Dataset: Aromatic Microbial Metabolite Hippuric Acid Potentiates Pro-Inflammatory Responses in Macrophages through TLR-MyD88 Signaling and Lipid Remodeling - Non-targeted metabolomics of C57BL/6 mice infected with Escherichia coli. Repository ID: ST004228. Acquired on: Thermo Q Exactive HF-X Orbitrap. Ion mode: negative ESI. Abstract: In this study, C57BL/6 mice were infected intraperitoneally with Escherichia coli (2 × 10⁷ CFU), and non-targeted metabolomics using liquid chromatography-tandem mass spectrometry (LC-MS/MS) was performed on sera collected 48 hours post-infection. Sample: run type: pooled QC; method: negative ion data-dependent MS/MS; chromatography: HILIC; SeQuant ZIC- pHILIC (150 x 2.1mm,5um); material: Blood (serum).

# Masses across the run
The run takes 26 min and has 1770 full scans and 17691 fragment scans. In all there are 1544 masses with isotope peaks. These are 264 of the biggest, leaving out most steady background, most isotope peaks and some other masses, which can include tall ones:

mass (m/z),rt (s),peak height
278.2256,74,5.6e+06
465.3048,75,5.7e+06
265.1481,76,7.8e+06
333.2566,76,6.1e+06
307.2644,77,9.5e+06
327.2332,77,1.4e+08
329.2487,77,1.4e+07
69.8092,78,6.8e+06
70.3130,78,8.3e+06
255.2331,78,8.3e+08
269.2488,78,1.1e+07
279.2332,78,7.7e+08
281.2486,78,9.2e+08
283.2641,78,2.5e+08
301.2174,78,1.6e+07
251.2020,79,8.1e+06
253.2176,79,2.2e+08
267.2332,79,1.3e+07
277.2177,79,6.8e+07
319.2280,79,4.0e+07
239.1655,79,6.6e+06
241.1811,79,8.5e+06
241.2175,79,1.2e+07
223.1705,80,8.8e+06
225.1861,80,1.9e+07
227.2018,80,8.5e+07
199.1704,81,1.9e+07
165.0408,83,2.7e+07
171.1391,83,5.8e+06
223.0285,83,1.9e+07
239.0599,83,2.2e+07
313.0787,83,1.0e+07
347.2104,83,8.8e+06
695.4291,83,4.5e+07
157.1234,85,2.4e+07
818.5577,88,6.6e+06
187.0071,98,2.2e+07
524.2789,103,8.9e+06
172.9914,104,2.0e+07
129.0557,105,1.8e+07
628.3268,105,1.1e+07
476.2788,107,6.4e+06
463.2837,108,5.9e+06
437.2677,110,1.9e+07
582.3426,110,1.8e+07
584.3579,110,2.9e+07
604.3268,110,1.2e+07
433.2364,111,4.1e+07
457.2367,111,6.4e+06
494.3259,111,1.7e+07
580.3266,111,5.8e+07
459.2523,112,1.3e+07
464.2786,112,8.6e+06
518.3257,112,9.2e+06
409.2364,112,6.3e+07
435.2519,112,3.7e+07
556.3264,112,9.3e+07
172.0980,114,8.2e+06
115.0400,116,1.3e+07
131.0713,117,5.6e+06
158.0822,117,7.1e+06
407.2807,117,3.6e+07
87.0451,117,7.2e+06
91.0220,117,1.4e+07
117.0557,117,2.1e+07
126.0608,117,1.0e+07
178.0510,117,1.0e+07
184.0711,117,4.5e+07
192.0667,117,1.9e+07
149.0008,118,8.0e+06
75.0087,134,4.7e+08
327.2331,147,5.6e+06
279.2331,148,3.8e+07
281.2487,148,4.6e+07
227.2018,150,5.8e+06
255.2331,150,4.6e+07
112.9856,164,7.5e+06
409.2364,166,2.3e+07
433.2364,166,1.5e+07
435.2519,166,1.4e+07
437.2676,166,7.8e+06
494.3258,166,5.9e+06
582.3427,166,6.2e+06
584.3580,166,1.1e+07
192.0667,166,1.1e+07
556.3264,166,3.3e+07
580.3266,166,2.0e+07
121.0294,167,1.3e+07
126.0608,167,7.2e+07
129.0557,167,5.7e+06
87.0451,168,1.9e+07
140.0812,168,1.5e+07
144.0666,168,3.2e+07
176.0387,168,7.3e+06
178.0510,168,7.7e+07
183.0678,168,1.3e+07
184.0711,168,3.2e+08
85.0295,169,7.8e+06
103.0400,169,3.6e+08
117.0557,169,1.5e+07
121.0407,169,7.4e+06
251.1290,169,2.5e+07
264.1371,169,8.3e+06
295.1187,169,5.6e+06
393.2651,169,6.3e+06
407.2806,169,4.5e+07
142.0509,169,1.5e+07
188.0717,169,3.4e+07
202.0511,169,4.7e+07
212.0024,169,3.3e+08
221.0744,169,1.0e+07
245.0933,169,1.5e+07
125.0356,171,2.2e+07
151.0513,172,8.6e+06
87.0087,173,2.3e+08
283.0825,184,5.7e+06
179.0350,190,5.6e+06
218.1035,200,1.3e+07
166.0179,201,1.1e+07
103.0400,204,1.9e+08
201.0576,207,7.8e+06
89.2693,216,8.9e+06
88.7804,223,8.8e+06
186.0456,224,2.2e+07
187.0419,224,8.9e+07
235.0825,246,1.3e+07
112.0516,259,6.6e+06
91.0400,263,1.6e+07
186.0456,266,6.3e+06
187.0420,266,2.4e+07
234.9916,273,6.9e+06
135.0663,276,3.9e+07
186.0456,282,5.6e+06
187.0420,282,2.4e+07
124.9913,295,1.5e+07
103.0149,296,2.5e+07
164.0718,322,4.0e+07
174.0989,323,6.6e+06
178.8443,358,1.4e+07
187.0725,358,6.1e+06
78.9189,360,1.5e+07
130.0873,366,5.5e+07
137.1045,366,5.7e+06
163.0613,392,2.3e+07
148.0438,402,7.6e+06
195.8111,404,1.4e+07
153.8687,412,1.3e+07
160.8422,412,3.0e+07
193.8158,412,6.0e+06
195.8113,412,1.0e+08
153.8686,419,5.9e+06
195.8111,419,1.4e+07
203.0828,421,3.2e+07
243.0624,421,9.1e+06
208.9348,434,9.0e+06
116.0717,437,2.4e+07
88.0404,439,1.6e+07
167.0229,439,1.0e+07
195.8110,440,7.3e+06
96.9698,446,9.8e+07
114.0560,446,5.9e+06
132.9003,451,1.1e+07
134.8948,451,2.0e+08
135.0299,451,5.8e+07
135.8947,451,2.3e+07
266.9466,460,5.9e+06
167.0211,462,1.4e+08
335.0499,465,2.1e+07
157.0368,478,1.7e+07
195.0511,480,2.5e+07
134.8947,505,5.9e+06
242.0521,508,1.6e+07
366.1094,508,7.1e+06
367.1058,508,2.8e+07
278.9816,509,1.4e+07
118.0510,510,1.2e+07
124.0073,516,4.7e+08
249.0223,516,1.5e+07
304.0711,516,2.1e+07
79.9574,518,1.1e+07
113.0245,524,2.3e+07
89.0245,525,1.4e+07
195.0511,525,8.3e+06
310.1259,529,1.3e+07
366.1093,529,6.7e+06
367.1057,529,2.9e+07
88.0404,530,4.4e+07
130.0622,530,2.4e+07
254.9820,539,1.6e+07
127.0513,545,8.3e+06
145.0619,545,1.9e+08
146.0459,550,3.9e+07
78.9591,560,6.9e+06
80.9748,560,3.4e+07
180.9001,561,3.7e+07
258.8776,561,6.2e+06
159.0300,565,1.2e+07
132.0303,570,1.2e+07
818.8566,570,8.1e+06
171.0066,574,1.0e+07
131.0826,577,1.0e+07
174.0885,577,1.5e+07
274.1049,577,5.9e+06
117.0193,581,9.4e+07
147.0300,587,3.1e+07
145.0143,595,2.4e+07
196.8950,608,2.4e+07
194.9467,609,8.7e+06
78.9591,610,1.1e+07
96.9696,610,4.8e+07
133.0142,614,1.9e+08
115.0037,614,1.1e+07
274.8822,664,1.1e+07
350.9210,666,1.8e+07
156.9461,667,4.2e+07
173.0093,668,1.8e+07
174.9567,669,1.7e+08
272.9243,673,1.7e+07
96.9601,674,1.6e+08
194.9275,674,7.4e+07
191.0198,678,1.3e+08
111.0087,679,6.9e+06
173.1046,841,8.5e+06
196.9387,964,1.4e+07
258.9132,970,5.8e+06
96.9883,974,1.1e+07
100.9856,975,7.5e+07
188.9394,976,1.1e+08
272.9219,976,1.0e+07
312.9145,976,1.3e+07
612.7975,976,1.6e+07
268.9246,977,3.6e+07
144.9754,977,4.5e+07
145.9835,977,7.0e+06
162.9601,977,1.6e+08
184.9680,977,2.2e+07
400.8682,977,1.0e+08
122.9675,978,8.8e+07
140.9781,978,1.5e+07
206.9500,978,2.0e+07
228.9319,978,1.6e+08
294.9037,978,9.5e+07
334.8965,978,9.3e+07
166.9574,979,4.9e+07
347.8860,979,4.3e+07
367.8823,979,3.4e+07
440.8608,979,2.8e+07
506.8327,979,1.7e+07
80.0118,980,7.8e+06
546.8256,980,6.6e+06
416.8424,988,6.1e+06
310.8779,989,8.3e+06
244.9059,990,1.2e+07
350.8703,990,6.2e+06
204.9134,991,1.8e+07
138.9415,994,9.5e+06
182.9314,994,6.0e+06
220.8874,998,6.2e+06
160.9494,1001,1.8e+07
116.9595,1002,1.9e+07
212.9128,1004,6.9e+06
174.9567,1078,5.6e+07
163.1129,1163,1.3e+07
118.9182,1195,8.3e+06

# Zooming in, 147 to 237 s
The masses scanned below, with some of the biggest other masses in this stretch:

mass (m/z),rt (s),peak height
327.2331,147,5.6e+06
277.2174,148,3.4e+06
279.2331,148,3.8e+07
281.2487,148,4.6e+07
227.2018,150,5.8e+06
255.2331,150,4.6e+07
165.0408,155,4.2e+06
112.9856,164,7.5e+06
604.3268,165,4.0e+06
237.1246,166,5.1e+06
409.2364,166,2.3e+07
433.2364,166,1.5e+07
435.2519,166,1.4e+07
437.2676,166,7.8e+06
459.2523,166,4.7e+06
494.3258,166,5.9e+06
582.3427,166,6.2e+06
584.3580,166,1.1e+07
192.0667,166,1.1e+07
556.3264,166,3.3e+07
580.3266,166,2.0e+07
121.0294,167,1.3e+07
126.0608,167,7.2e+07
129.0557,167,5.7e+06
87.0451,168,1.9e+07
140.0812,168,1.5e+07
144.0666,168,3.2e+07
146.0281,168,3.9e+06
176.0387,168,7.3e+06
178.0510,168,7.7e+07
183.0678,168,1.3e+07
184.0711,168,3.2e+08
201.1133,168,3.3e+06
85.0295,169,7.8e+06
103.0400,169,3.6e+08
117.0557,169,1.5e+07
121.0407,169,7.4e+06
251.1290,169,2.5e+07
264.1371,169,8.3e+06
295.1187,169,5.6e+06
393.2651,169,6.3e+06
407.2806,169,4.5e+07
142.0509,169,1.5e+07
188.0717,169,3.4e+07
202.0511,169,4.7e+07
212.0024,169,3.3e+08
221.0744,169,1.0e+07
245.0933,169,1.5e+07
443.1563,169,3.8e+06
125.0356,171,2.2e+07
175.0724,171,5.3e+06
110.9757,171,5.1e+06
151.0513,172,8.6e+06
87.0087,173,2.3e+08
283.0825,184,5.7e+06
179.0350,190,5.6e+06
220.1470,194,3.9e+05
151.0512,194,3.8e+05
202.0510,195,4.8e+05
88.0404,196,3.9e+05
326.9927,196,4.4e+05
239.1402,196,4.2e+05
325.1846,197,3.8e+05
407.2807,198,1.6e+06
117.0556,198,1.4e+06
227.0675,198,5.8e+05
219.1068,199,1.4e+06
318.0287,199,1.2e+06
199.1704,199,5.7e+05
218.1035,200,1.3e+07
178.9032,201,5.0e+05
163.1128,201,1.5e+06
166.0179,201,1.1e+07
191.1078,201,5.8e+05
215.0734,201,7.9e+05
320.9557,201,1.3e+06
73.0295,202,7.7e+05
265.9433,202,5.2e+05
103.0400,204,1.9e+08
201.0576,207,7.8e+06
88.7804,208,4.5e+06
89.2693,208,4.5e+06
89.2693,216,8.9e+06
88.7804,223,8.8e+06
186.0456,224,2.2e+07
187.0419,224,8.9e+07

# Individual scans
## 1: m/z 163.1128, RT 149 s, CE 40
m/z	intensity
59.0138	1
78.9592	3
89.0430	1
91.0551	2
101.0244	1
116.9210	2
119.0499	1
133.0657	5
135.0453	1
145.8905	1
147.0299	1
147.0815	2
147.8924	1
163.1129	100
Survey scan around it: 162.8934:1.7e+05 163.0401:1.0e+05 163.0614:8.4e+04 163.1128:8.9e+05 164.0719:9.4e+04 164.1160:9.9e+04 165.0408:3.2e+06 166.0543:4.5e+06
Composition C11H15O-; not identified further. Possibly formed in the source.

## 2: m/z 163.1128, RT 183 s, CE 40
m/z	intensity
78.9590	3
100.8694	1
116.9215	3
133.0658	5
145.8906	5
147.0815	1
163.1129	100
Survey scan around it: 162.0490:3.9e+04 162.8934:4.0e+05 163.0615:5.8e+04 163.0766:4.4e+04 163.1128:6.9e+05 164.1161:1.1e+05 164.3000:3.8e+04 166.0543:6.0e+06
Ion C11H15O-, likely [M-H]- of C11H16O; structure open.

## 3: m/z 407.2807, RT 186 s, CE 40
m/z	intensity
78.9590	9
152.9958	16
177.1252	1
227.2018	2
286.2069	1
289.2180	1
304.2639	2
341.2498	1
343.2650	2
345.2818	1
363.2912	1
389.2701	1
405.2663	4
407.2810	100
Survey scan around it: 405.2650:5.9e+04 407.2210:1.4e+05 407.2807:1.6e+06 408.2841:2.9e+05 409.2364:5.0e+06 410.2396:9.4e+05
Ion formula probably C24H39O5-.

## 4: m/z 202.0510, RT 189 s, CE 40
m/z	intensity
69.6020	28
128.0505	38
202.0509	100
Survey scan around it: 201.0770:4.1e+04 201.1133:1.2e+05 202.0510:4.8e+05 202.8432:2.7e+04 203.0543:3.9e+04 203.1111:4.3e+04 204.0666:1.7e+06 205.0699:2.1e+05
Ion formula probably C11H8NO3-. This scan alone may not settle the call.
Structure candidates for C11H9NO3 [M-H]-, most likely first:
- 13% Quininic acid, COc1ccc2nccc(C(=O)O)c2c1
- 87% other
Peak assignments:
- 202.0509 C11H8NO3- precursor
- 128.0505 C9H6N-

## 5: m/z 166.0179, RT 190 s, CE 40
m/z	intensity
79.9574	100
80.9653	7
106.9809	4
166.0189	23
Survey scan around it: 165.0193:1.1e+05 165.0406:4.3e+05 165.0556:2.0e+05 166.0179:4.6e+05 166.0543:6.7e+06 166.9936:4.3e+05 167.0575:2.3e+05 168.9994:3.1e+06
No confident formula. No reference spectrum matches. The spectrum may be mixed.

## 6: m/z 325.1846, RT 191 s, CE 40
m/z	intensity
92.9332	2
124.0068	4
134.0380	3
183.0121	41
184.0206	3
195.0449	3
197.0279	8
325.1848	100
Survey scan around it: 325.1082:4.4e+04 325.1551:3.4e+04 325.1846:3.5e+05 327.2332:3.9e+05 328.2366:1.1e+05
Tentatively 4-dodecan-6-ylbenzenesulfonic acid, CCCCCCC(CCCCC)c1ccc(S(=O)(=O)O)cc1 or a related isomer (C18H30O3S, [M-H]-). Class: Benzene and substituted derivatives.
Peak assignments:
- 325.1848 C18H29O3S- precursor
- 197.0279 C9H9O3S-
- 183.0121 C8H7O3S-

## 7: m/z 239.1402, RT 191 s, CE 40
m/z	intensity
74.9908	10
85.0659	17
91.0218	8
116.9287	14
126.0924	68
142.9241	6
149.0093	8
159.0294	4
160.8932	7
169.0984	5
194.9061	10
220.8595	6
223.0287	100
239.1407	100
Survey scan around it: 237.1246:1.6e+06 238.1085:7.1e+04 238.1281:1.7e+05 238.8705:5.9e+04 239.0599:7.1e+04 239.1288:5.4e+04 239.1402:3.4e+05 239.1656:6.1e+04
No confident formula. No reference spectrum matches.

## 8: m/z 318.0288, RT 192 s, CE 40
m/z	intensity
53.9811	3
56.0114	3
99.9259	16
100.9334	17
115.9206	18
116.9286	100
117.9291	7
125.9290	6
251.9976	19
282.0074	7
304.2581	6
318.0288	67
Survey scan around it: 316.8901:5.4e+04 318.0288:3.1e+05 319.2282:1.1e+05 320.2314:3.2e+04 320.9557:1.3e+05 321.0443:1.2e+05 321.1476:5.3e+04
Reads as inorganic or metal-containing ion.

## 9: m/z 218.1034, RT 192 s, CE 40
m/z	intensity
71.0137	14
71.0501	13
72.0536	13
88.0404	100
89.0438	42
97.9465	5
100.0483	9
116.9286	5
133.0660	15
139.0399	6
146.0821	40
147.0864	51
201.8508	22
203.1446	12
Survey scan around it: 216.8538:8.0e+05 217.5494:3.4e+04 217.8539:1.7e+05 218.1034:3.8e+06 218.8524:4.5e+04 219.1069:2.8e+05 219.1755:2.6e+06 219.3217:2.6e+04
Tentatively pantothenic acid, CC(C)(CO)C(O)C(=O)NCCC(=O)O or a related isomer (C9H17NO5, [M-H]-).
Structure candidates for C9H17NO5 [M-H]-, most likely first:
- 43% pantothenic acid, CC(C)(CO)C(O)C(=O)NCCC(=O)O
- 57% other
Peak assignments:
- 146.0821 C6H12NO3-
- 139.0399 C7H7O3-
- 88.0404 C3H6NO2-
- 71.0501 C4H7O-
- 71.0137 C3H3O2-

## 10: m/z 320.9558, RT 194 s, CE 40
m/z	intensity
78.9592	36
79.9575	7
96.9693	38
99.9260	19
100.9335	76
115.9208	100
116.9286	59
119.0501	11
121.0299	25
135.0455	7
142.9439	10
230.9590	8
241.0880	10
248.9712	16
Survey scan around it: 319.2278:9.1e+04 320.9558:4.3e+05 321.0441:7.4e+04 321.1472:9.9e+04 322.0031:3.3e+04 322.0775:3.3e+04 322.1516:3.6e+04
Reads as inorganic or metal-containing ion.

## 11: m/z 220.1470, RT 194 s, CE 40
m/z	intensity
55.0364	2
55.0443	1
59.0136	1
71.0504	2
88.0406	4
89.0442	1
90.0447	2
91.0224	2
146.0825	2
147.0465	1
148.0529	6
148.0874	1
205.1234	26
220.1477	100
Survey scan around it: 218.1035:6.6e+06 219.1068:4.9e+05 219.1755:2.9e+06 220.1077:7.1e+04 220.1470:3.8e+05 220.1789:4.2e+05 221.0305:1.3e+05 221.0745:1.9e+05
No confident formula. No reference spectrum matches. The spectrum may be mixed.

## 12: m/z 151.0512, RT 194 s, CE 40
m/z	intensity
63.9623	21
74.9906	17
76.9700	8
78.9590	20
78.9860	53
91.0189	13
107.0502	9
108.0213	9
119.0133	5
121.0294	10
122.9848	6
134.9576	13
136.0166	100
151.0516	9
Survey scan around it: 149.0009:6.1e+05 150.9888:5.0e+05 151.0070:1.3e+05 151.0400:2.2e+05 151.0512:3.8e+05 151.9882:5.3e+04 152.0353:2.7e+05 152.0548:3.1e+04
Composition C7H7N2O2-; not identified further. The spectrum may be mixed.

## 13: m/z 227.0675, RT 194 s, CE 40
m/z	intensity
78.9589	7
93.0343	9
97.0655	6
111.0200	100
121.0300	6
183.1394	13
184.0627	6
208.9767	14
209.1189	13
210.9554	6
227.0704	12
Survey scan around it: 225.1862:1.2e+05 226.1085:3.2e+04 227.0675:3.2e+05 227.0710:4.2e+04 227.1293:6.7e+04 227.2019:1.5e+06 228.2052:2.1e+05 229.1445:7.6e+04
Tentatively deoxyuridine, O=c1ccn(C2CC(O)C(CO)O2)c(=O)[nH]1 or a related isomer (C9H12N2O5, [M-H]-). The spectrum may be mixed.
Structure candidates for C9H12N2O5 [M-H]-, most likely first:
- 22% deoxyuridine, O=c1ccn(C2CC(O)C(CO)O2)c(=O)[nH]1
- 4% O=Cc1cn(C2CC(O)C(CO)O2)c(=O)[nH]1
- 3% O=C1C=NN(C2CC(O)C(CO)O2)C(=O)C1
- 71% other
Peak assignments:
- 121.0300 C7H5O2-
- 111.0200 C4H3N2O2-
- 97.0655 C6H9O-
- 93.0343 C6H5O-

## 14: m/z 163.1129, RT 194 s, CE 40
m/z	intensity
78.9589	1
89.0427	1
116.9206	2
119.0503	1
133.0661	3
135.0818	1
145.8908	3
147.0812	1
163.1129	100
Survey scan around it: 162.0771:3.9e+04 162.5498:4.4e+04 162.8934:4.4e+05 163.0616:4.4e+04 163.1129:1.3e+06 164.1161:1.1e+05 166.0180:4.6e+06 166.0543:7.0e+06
Ion C11H15O-, likely [M-H]- of C11H16O; structure open.

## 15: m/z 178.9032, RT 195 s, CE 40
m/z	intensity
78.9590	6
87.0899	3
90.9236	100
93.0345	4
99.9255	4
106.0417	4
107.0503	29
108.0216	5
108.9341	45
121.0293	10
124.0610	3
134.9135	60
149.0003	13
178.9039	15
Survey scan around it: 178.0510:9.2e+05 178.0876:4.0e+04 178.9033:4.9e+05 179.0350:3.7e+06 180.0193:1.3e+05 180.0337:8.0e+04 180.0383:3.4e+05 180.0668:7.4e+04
Reads as inorganic or metal-containing ion. The spectrum may be mixed.

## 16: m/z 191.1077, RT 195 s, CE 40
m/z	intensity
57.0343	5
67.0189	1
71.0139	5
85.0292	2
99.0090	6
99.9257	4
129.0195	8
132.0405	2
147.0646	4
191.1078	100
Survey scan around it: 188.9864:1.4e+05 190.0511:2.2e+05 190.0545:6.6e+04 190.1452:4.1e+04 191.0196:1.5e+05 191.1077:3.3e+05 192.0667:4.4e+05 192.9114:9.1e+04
Ion C12H15O2-, likely [M-H]- of C12H16O2; structure open.

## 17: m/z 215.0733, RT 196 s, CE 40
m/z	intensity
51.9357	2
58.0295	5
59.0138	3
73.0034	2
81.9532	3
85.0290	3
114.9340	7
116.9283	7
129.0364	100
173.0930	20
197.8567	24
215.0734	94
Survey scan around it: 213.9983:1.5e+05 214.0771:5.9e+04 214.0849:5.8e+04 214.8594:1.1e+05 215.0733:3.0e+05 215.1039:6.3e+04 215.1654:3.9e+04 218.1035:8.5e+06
No confident formula. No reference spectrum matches.

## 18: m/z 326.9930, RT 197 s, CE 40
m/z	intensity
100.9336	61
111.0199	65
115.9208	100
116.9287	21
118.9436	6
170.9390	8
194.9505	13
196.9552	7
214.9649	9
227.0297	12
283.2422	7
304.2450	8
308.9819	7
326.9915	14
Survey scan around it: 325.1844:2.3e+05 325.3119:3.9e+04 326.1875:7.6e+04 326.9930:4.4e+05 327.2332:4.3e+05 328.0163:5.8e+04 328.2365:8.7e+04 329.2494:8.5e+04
Reads as inorganic or metal-containing ion.

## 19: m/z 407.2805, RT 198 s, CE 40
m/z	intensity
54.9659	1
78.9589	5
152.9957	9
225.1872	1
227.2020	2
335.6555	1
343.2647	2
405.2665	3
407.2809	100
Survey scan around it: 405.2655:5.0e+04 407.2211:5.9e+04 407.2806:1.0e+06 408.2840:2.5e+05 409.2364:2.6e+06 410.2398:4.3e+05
Ion formula probably C24H39O5-.

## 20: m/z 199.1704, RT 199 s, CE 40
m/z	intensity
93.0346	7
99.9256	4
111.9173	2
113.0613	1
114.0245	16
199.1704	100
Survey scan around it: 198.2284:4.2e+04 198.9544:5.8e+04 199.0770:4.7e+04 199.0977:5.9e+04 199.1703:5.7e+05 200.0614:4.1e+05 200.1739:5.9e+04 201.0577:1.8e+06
Ion formula probably C12H23O2-.

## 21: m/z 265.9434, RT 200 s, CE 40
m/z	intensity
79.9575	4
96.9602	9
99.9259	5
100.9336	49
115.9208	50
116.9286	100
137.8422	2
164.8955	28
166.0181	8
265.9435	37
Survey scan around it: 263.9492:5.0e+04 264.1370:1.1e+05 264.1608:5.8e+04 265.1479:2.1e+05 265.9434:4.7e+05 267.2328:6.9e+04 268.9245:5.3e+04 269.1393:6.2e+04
Reads as inorganic or metal-containing ion.

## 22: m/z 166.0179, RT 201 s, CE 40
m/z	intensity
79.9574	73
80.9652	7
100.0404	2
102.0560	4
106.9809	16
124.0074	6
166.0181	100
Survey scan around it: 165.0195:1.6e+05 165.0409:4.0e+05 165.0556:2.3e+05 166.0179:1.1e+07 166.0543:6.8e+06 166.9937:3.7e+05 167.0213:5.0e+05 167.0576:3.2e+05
Likely N-Acetyltaurine, CC(=O)NCCS(=O)(=O)O (C4H9NO4S, [M-H]-). Class: Organic sulfonic acids and derivatives.
Structure candidates for C4H9NO4S [M-H]-, most likely first:
- 74% N-Acetyltaurine, CC(=O)NCCS(=O)(=O)O
- 26% other
Peak assignments:
- 166.0181 C4H8NO4S- precursor
- 124.0074 C2H6NO3S- taurine
- 106.9809 C2H3O3S-
- 102.0560 C4H8NO2-
- 80.9652 HO3S-

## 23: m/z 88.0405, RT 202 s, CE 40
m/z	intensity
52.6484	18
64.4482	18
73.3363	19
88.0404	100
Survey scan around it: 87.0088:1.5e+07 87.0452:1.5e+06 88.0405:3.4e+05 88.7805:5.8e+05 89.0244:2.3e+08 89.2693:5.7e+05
Ion formula probably C3H6NO2-. Possibly formed in the source.

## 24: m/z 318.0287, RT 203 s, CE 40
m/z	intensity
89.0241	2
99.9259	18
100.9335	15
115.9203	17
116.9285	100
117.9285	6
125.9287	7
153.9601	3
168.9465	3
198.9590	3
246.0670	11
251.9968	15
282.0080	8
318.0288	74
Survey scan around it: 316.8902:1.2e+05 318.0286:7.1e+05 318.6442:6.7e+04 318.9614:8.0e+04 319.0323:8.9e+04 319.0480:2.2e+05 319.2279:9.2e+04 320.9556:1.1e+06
Reads as inorganic or metal-containing ion.

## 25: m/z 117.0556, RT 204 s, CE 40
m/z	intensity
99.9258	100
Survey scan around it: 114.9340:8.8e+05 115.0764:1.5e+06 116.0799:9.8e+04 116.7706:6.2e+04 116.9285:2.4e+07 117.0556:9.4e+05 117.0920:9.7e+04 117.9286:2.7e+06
Ion formula probably C5H9O3-. The spectrum may be mixed.

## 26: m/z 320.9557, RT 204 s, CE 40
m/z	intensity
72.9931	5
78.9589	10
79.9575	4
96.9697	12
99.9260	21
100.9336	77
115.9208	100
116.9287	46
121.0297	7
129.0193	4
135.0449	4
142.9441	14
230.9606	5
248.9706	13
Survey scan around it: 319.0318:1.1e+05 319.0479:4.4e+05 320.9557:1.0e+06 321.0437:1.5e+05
Reads as inorganic or metal-containing ion.

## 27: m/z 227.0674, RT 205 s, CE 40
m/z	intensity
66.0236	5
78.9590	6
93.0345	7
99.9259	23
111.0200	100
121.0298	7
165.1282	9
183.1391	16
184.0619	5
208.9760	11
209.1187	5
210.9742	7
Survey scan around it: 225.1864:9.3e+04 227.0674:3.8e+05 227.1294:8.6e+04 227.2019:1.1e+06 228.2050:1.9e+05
Tentatively deoxyuridine, O=c1ccn(C2CC(O)C(CO)O2)c(=O)[nH]1 or a related isomer (C9H12N2O5, [M-H]-). The spectrum may be mixed.
Structure candidates for C9H12N2O5 [M-H]-, most likely first:
- 22% deoxyuridine, O=c1ccn(C2CC(O)C(CO)O2)c(=O)[nH]1
- 4% O=Cc1cn(C2CC(O)C(CO)O2)c(=O)[nH]1
- 3% O=C1C=NN(C2CC(O)C(CO)O2)C(=O)C1
- 71% other
Peak assignments:
- 184.0619 C8H10NO4-
- 121.0298 C7H5O2-
- 111.0200 C4H3N2O2-
- 93.0345 C6H5O-

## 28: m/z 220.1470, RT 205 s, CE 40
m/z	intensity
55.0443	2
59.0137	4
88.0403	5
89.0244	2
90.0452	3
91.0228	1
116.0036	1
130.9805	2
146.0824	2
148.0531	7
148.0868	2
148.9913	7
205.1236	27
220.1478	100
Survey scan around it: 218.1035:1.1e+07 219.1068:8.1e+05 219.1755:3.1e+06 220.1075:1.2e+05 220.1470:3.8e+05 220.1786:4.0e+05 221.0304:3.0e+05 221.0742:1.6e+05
No confident formula. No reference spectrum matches. The spectrum may be mixed.

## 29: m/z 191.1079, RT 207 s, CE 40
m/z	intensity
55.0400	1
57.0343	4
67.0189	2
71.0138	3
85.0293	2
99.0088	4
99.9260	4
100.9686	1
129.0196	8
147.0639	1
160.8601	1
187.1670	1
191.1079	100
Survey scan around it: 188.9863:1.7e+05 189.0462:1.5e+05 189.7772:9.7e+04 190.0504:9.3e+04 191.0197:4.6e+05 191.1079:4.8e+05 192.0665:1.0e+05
Ion C12H15O2-, likely [M-H]- of C12H16O2; structure open.

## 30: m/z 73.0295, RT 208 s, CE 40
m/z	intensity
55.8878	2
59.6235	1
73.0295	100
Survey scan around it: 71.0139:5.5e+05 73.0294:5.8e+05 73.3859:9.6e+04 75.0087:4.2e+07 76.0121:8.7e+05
Composition C3H5O2-; not identified further. Possibly formed in the source.

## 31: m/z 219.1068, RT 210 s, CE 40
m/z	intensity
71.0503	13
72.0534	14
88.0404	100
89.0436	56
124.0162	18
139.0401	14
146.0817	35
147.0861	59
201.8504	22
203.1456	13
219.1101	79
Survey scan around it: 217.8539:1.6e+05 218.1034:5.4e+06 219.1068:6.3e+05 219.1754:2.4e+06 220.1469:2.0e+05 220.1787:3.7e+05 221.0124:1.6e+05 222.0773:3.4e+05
Likely pantothenic acid, CC(C)(CO)C(O)C(=O)NCCC(=O)O (C9H17NO5, [M-H]-). What was isolated is the M+1 isotope of that ion. The spectrum may be mixed.

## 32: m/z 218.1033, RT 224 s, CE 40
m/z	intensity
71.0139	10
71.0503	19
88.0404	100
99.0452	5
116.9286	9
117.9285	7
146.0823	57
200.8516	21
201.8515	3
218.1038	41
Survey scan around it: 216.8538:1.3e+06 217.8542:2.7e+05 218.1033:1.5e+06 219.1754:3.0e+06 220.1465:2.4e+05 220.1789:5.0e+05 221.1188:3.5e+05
Level 2: pantothenic acid | C9H17NO5 | [M-H]- | CC(C)(CO)C(O)C(=O)NCCC(=O)O. Class: Organooxygen compounds.
Peak assignments:
- 218.1038 C9H16NO5- precursor
- 146.0823 C6H12NO3- (*NC(=O)C(O)C(C)(C)CO)
- 99.0452 C5H7O2-
- 88.0404 C3H6NO2-
- 71.0503 C4H7O- (*C(C)(C)CO)
- 71.0139 C3H3O2-

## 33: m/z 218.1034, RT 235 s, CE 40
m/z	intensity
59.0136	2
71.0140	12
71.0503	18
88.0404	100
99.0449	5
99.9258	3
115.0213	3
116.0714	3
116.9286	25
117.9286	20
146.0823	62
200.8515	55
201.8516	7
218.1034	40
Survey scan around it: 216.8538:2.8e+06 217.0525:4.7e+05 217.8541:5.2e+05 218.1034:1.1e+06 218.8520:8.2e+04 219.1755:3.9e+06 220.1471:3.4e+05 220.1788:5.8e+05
C9H17NO5, seen as [M-H]-; assigned to pantothenic acid, CC(C)(CO)C(O)C(=O)NCCC(=O)O. Class: Organooxygen compounds.
Structure candidates for C9H17NO5 [M-H]-, most likely first:
- 92% pantothenic acid, CC(C)(CO)C(O)C(=O)NCCC(=O)O
- 8% other
Peak assignments:
- 218.1034 C9H16NO5- precursor
- 146.0823 C6H12NO3- (*NC(=O)C(O)C(C)(C)CO)
- 99.0449 C5H7O2-
- 88.0404 C3H6NO2-
- 71.0503 C4H7O- (*C(C)(C)CO)
- 71.0140 C3H3O2-

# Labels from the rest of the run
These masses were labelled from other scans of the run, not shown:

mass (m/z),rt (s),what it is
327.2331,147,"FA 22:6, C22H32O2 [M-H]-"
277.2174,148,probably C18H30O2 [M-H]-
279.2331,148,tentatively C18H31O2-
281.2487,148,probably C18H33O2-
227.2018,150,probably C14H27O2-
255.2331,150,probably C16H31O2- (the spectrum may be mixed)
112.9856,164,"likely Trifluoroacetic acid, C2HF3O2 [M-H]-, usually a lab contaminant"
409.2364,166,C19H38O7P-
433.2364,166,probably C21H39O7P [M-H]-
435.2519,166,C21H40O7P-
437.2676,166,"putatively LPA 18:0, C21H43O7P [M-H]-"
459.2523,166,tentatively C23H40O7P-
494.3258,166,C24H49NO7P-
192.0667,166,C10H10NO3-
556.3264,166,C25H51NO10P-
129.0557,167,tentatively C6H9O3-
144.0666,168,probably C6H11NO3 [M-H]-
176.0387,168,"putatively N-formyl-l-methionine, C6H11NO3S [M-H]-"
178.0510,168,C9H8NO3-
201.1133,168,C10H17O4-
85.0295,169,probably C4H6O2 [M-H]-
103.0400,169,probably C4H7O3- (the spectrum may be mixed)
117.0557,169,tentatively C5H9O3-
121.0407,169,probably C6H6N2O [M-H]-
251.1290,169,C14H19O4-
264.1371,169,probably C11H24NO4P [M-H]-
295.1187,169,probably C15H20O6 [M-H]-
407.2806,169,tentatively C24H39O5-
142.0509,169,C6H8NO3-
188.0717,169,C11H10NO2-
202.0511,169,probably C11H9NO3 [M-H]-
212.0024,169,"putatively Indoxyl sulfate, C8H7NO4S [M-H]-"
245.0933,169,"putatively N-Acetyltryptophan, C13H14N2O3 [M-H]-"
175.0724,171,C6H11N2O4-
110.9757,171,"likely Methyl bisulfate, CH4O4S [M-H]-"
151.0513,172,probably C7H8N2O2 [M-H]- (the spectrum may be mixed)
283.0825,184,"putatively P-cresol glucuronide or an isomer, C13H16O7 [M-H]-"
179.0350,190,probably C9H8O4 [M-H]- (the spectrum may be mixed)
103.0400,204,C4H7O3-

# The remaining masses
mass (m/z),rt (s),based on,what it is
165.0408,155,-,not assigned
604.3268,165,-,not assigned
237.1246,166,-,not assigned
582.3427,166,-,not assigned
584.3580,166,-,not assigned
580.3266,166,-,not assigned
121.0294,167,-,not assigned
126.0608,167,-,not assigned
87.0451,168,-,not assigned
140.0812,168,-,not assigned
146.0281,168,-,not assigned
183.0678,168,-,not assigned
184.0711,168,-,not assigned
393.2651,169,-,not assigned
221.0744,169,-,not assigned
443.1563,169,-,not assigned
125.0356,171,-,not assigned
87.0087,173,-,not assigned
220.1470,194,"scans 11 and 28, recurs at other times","not assigned (perhaps background, or a peak's tail)"
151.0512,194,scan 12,probably C7H7N2O2- (the spectrum may be mixed)
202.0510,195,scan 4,tentatively C11H8NO3-
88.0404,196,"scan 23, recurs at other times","tentatively C3H6NO2- (perhaps background, or a peak's tail)"
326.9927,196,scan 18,probably an inorganic or metal-containing ion
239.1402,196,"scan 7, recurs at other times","not assigned (perhaps background, or a peak's tail)"
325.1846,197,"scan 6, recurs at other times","tentatively 4-dodecan-6-ylbenzenesulfonic acid or an isomer, C18H30O3S [M-H]-, usually a lab contaminant (perhaps background, or a peak's tail)"
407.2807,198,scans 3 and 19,tentatively C24H39O5-
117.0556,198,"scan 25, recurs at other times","tentatively C5H9O3- (the spectrum may be mixed) (perhaps background, or a peak's tail)"
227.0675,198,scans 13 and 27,"tentatively deoxyuridine or an isomer, C9H12N2O5 [M-H]- (the spectrum may be mixed)"
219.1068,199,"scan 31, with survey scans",probably an isotope peak of 218.1035
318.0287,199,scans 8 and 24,probably an inorganic or metal-containing ion
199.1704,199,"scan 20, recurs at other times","tentatively C12H23O2- (perhaps background, or a peak's tail)"
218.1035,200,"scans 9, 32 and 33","putatively pantothenic acid, C9H17NO5 [M-H]-"
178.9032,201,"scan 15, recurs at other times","probably an inorganic or metal-containing ion (perhaps background, or a peak's tail)"
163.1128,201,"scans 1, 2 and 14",probably C11H16O [M-H]-
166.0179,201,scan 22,"likely N-Acetyltaurine, C4H9NO4S [M-H]-"
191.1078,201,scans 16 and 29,probably C12H16O2 [M-H]-
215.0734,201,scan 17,not assigned
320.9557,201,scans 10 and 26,probably an inorganic or metal-containing ion
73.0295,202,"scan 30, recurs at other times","probably C3H5O2- (perhaps background, or a peak's tail)"
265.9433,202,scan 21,probably an inorganic or metal-containing ion
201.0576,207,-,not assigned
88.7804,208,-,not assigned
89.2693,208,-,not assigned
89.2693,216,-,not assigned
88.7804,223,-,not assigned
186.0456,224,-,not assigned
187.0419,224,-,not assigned